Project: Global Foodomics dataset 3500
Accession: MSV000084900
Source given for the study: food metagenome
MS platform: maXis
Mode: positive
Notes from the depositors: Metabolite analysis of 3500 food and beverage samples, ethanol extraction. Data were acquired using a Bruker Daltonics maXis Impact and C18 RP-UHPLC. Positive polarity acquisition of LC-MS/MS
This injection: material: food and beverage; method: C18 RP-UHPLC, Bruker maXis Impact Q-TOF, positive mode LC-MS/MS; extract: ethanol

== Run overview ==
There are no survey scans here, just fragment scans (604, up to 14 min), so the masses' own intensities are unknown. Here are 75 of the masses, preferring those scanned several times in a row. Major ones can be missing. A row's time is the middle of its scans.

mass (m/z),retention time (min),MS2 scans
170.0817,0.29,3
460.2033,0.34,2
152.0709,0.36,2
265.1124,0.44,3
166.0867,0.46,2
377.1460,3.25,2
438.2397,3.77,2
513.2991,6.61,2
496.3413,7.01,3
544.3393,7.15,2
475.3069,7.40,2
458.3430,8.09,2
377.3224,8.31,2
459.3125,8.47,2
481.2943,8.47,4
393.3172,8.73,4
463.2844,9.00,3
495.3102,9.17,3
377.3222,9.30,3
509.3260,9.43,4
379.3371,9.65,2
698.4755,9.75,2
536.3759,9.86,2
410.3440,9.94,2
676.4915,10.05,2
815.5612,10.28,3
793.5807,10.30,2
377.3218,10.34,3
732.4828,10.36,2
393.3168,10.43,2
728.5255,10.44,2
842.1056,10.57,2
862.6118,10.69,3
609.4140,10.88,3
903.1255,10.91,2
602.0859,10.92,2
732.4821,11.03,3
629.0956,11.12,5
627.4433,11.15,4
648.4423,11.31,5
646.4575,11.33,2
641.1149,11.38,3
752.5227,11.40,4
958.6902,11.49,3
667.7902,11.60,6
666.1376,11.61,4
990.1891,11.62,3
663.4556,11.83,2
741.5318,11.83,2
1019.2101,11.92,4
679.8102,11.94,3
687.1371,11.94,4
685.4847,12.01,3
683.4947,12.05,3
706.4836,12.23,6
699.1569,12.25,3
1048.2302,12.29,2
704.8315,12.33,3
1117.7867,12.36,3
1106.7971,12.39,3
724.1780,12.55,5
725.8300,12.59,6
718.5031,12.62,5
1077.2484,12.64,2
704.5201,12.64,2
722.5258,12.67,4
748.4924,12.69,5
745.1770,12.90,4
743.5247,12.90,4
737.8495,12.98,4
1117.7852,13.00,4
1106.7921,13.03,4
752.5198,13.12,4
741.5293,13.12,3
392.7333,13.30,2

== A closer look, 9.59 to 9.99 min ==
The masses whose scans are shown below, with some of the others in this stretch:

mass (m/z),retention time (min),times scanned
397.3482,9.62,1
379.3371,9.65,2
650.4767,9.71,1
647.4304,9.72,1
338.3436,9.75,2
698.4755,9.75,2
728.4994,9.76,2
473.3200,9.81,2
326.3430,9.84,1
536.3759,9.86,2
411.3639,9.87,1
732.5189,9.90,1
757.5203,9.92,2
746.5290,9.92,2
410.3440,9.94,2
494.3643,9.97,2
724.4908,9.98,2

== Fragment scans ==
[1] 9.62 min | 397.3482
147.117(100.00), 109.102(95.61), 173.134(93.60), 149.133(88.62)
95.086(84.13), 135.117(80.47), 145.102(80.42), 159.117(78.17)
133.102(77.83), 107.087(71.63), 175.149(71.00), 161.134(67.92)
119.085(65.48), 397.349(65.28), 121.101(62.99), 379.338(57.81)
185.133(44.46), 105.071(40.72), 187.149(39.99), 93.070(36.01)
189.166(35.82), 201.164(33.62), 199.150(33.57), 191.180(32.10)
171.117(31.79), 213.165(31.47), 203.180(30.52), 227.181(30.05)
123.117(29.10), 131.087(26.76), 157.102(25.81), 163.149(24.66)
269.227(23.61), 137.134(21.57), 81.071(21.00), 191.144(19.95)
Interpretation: Composition C28H45O+; not identified further. Class: Steroids and steroid derivatives.
Peak assignments:
- 397.349 C28H45O+ (precursor)
- 379.338 C28H43+ (H2O lost)
- 269.227 C20H29+
- 227.181 C17H23+
- 213.165 C16H21+
- 203.180 C15H23+
- 201.164 C15H21+
- 199.150 C15H19+
- 191.180 C14H23+
- 191.144 C13H19O+
- 187.149 C14H19+
- 185.133 C14H17+
- 175.149 C13H19+
- 173.134 C13H17+
- 171.117 C13H15+
- 163.149 C12H19+
- 161.134 C12H17+
- 159.117 C12H15+
- 157.102 C12H13+
- 149.133 C11H17+
- 147.117 C11H15+
- 145.102 C11H13+
- 135.117 C10H15+
- 133.102 C10H13+
- 131.087 C10H11+
- 123.117 C9H15+
- 121.101 C9H13+
- 119.085 C9H11+
- 109.102 C8H13+
- 107.087 C8H11+
- 105.071 C8H9+
- 95.086 C7H11+
- 93.070 C7H9+
- 81.071 C6H9+
Structure candidates, most likely first:
- ergosta-5,7,24(28)-trien-3beta-ol, C=C(CCC(C)C1CCC2C3=CC=C4CC(O)CCC4(C)C3CCC21C)C(C)C as [M+H]+ (0.16)
- Vitamin D2, C=C1CCC(O)CC1=CC=C1CCCC2(C)C1CCC2C(C)C=CC(C)C(C)C as [M+H]+ (0.04)
- C=C1C(=CC=C2CCCC3(C)C2CCC3C(C)CCCC(C)(C)O)CC(C)CC1O as [M+H-H2O]+ (0.03)
- other (0.77)

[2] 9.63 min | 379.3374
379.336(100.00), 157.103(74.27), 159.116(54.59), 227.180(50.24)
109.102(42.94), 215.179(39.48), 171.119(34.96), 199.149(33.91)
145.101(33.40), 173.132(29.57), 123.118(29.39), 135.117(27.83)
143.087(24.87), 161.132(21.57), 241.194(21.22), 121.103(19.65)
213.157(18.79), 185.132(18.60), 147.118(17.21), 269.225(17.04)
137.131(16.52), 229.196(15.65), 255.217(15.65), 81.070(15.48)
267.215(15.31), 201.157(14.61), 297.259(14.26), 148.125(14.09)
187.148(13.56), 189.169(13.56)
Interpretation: Likely formula C28H46O2 ([M+H-2H2O]+, ion C28H43+). A better scan would help confirm this.
Peak assignments:
- 379.336 C28H43+ (precursor)
- 297.259 C22H33+ (C6H10 lost)
- 229.196 C17H25+
- 227.180 C17H23+
- 215.179 C16H23+
- 199.149 C15H19+
- 187.148 C14H19+
- 161.132 C12H17+
- 157.103 C12H13+
- 148.125 C11H16+•
- 147.118 C11H15+
- 135.117 C10H15+
- 123.118 C9H15+
- 109.102 C8H13+
- 81.070 C6H9+

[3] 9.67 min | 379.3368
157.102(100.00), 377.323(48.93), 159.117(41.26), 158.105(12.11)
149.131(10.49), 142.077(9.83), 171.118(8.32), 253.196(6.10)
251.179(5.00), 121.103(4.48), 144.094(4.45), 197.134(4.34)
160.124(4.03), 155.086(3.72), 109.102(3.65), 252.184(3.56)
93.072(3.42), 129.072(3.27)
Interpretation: Likely formula C28H46O2 ([M+H-2H2O]+, ion C28H43+).
Peak assignments:
- 253.196 C19H25+
- 251.179 C19H23+
- 197.134 C15H17+
- 171.118 C13H15+
- 159.117 C12H15+
- 157.102 C12H13+

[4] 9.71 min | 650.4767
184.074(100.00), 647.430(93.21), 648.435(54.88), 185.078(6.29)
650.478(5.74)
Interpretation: phosphatidylcholine; PC 26:0; C34H68NO8P; [M+H]+. Only the total of carbons and double bonds is known.
Peak assignments:
- 650.478 C34H69NO8P+ (precursor)
- 184.074 C5H15NO4P+

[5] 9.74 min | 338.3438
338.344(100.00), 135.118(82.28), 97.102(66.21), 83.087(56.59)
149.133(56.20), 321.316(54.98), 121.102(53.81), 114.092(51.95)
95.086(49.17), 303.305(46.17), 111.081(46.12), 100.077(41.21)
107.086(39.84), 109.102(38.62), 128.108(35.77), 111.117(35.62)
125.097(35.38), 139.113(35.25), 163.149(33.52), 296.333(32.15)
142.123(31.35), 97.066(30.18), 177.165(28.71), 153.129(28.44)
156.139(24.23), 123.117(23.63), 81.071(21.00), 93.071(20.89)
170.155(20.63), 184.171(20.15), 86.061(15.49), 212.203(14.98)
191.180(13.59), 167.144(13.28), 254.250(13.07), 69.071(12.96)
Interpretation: Likely formula C22H43NO ([M+H]+, ion C22H44NO+). Class: Fatty Acyls.
Peak assignments:
- 338.344 C22H44NO+ (precursor)
- 321.316 C22H41O+ (NH3 lost)
- 303.305 C22H39+ (H2O + NH3 lost)
- 296.333 C20H42N+ (C2H2O lost)
- 254.250 C16H32NO+ (C6H12 lost)
- 184.171 C11H22NO+
- 177.165 C13H21+
- 170.155 C10H20NO+
- 167.144 C11H19O+
- 163.149 C12H19+
- 156.139 C9H18NO+
- 153.129 C10H17O+
- 149.133 C11H17+
- 142.123 C8H16NO+
- 139.113 C9H15O+
- 135.118 C10H15+
- 128.108 C7H14NO+
- 125.097 C8H13O+
- 123.117 C9H15+
- 121.102 C9H13+
- 114.092 C6H12NO+
- 111.117 C8H15+
- 111.081 C7H11O+
- 109.102 C8H13+
- 107.086 C8H11+
- 100.077 C5H10NO+
- 97.102 C7H13+
- 97.066 C6H9O+
- 95.086 C7H11+
- 93.071 C7H9+
- 86.061 C4H8NO+
- 83.087 C6H11+
- 81.071 C6H9+
- 69.071 C5H9+

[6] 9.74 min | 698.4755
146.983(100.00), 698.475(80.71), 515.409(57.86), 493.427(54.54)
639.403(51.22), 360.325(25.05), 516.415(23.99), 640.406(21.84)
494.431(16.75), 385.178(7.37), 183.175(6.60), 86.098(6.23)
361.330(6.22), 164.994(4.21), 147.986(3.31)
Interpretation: Likely formula C36H70NO8P ([M+Na]+, ion C36H70NNaO8P+).
Peak assignments:
- 698.475 C36H70NNaO8P+ (precursor)
- 639.403 C33H61NaO8P+ (C3H9N lost)
- 385.178 C17H31NaO6P+
- 360.325 C22H43NNaO+
- 183.175 C12H23O+
- 164.994 C2H7NaO5P+
- 146.983 C2H5NaO4P+
- 86.098 C5H12N+

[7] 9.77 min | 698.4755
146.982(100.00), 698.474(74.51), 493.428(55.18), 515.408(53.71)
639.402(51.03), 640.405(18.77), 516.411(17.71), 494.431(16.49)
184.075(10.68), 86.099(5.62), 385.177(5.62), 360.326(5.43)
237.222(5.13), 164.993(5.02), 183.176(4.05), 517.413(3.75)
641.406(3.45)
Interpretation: Likely formula C36H70NO8P ([M+Na]+, ion C36H70NNaO8P+). Class: Glycerophospholipids.
Peak assignments:
- 698.474 C36H70NNaO8P+ (precursor)
- 639.402 C33H61NaO8P+ (C3H9N lost)
- 515.408 C31H56NaO4+
- 493.428 C31H57O4+
- 385.177 C17H31NaO6P+
- 237.222 C16H29O+
- 184.075 C5H15NO4P+
- 183.176 C12H23O+
- 164.993 C2H7NaO5P+
- 146.982 C2H5NaO4P+

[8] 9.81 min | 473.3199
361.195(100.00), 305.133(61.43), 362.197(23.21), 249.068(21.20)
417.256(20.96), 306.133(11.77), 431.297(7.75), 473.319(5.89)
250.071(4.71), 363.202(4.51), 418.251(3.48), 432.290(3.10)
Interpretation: Likely formula C29H45O3P ([M+H]+, ion C29H46O3P+). Class: Benzene and substituted derivatives.
Peak assignments:
- 473.319 C29H46O3P+ (precursor)
- 417.256 C25H38O3P+ (C4H8 lost)
- 361.195 C21H30O3P+
- 305.133 C17H22O3P+
- 249.068 C13H14O3P+
Structure candidates for C29H45O3P [M+H]+, most likely first:
- CC(C)(C)c1ccc(OP(C)(=O)Oc2ccc(C(C)(C)C)cc2C(C)(C)C)c(C(C)(C)C)c1 (0.25)
- bis(2,4-ditert-butylphenyl) methyl phosphite, COP(Oc1ccc(C(C)(C)C)cc1C(C)(C)C)Oc1ccc(C(C)(C)C)cc1C(C)(C)C (0.14)
- Cc1cc(C(C)(C)C)c(OP(O)Oc2ccc(C(C)(C)C)cc2C(C)(C)C)c(C(C)(C)C)c1 (0.11)
- other (0.50)

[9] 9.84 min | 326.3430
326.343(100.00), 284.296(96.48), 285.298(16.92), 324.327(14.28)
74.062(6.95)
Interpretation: Likely formula C21H43NO ([M+H]+, ion C21H44NO+).
Peak assignments:
- 326.343 C21H44NO+ (precursor)
- 284.296 C18H38NO+ (C3H6 lost)
Structure candidates for C21H43NO [M+H]+, most likely first:
- N-propan-2-yloctadecanamide, CCCCCCCCCCCCCCCCCC(=O)NC(C)C (0.33)
- 16-methyl-N-propan-2-ylheptadecanamide, CC(C)CCCCCCCCCCCCCCC(=O)NC(C)C (0.03)
- other (0.64)

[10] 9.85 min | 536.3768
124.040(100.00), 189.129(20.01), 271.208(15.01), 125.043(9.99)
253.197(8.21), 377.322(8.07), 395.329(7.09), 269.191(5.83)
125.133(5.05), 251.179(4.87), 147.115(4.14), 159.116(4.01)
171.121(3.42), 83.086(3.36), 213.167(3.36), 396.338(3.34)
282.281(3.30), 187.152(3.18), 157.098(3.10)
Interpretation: Fragments with one fitting formula: 125.133 C9H17+, 124.040 C6H6NO2+.

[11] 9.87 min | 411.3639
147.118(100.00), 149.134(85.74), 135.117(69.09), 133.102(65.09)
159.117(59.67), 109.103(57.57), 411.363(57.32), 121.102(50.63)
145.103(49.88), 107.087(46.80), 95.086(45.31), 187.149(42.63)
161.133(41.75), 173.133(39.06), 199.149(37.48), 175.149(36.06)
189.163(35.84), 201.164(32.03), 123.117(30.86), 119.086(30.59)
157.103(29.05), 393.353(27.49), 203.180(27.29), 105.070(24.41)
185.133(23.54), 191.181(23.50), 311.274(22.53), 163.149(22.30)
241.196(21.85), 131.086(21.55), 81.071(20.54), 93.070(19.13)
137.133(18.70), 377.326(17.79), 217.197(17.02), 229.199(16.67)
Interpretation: Level 3: related to the [M+H-H2O]+ ion of 24(S)-hydroxycholesterol, CC(C)C(O)CCC(C)C1CCC2C3CC=C4CC(O)CCC4(C)C3CCC12C, with +C2H2 (+26.0157 Da). 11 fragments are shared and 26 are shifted. That gives C29H47O+. Probably C2H2 more (two carbons and a double bond); the site is not known. The formula is firmer than the structure.
Peak assignments:
- 411.363 C29H47O+ (precursor)
- 393.353 C29H45+ (H2O lost)
- 311.274 C23H35+
- 241.196 C18H25+
- 203.180 C15H23+
- 201.164 C15H21+
- 199.149 C15H19+
- 191.181 C14H23+
- 187.149 C14H19+
- 185.133 C14H17+
- 175.149 C13H19+
- 173.133 C13H17+
- 163.149 C12H19+
- 161.133 C12H17+
- 159.117 C12H15+
- 149.134 C11H17+
- 147.118 C11H15+
- 145.103 C11H13+
- 137.133 C10H17+
- 135.117 C10H15+
- 133.102 C10H13+
- 131.086 C10H11+
- 123.117 C9H15+
- 121.102 C9H13+
- 119.086 C9H11+
- 107.087 C8H11+
- 105.070 C8H9+
- 95.086 C7H11+
- 93.070 C7H9+
- 81.071 C6H9+

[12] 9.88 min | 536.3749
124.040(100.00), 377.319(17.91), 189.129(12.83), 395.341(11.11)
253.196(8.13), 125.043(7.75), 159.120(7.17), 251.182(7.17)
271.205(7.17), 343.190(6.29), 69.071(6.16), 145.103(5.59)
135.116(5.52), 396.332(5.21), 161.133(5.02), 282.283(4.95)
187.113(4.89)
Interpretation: Fragments with one fitting formula: 161.133 C12H17+, 124.040 C6H6NO2+.

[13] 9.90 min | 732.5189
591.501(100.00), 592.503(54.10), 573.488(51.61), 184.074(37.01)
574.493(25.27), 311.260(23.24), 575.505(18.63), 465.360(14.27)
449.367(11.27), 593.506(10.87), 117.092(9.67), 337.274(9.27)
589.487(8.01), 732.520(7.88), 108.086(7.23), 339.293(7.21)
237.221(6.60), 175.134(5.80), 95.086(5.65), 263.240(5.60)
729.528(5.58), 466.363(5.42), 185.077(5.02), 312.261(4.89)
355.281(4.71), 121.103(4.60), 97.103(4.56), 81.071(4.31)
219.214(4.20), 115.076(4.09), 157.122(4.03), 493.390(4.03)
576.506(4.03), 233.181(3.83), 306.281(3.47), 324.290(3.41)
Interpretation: Composition C39H75NO9P+; not identified further. Class: Glycerophospholipids.
Peak assignments:
- 732.520 C39H75NO9P+ (precursor)
- 591.501 C37H67O5+
- 589.487 C37H65O5+
- 575.505 C37H67O4+
- 573.488 C37H65O4+
- 493.390 C30H53O5+
- 465.360 C28H49O5+
- 337.274 C21H37O3+
- 311.260 C19H35O3+
- 237.221 C16H29O+
- 184.074 C5H15NO4P+
- 175.134 C9H19O3+
- 157.122 C9H17O2+
- 117.092 C6H13O2+
- 115.076 C6H11O2+
- 95.086 C7H11+
- 81.071 C6H9+

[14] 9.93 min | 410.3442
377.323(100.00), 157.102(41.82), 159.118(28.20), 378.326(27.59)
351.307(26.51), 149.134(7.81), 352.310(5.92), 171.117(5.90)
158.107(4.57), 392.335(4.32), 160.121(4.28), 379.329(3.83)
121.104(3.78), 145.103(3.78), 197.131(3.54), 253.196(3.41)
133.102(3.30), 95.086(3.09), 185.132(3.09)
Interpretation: Candidate ion formulas, none certain: C28H44NO+, score 0.81. If C28H44NO+: fragments: 351.307 C26H39+, 171.117 C13H15+, 159.118 C12H15+, 157.102 C12H13+, 149.134 C11H17+.

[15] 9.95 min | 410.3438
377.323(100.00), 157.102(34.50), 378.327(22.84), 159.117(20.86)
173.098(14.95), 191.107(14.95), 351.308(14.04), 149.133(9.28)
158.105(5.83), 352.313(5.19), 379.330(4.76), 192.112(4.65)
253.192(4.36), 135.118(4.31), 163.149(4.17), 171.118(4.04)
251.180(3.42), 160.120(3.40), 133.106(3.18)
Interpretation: Candidate ion formulas, none certain: C28H44NO+, score 0.66. If right, neutral C28H43NO, [M+H]+. If C28H44NO+: assigned ions: 171.118 C13H15+, 163.149 C12H19+, 159.117 C12H15+, 157.102 C12H13+, 149.133 C11H17+, 135.118 C10H15+.

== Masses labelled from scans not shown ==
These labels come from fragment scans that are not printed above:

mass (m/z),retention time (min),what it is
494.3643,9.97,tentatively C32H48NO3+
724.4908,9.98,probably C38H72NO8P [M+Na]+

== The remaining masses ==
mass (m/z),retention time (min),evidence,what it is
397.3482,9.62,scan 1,C28H45O+
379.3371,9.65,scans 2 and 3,probably C28H46O2 [M+H-2H2O]+
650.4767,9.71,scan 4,"PC 26:0, C34H68NO8P [M+H]+"
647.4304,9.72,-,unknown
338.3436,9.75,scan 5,probably C22H43NO [M+H]+
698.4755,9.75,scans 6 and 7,probably C36H70NO8P [M+Na]+
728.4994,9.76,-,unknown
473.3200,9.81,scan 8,probably C29H45O3P [M+H]+
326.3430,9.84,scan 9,probably C21H43NO [M+H]+
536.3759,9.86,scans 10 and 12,unknown
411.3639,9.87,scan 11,C29H47O+
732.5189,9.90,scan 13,C39H75NO9P+
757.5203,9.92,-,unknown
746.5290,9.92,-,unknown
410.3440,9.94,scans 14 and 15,unknown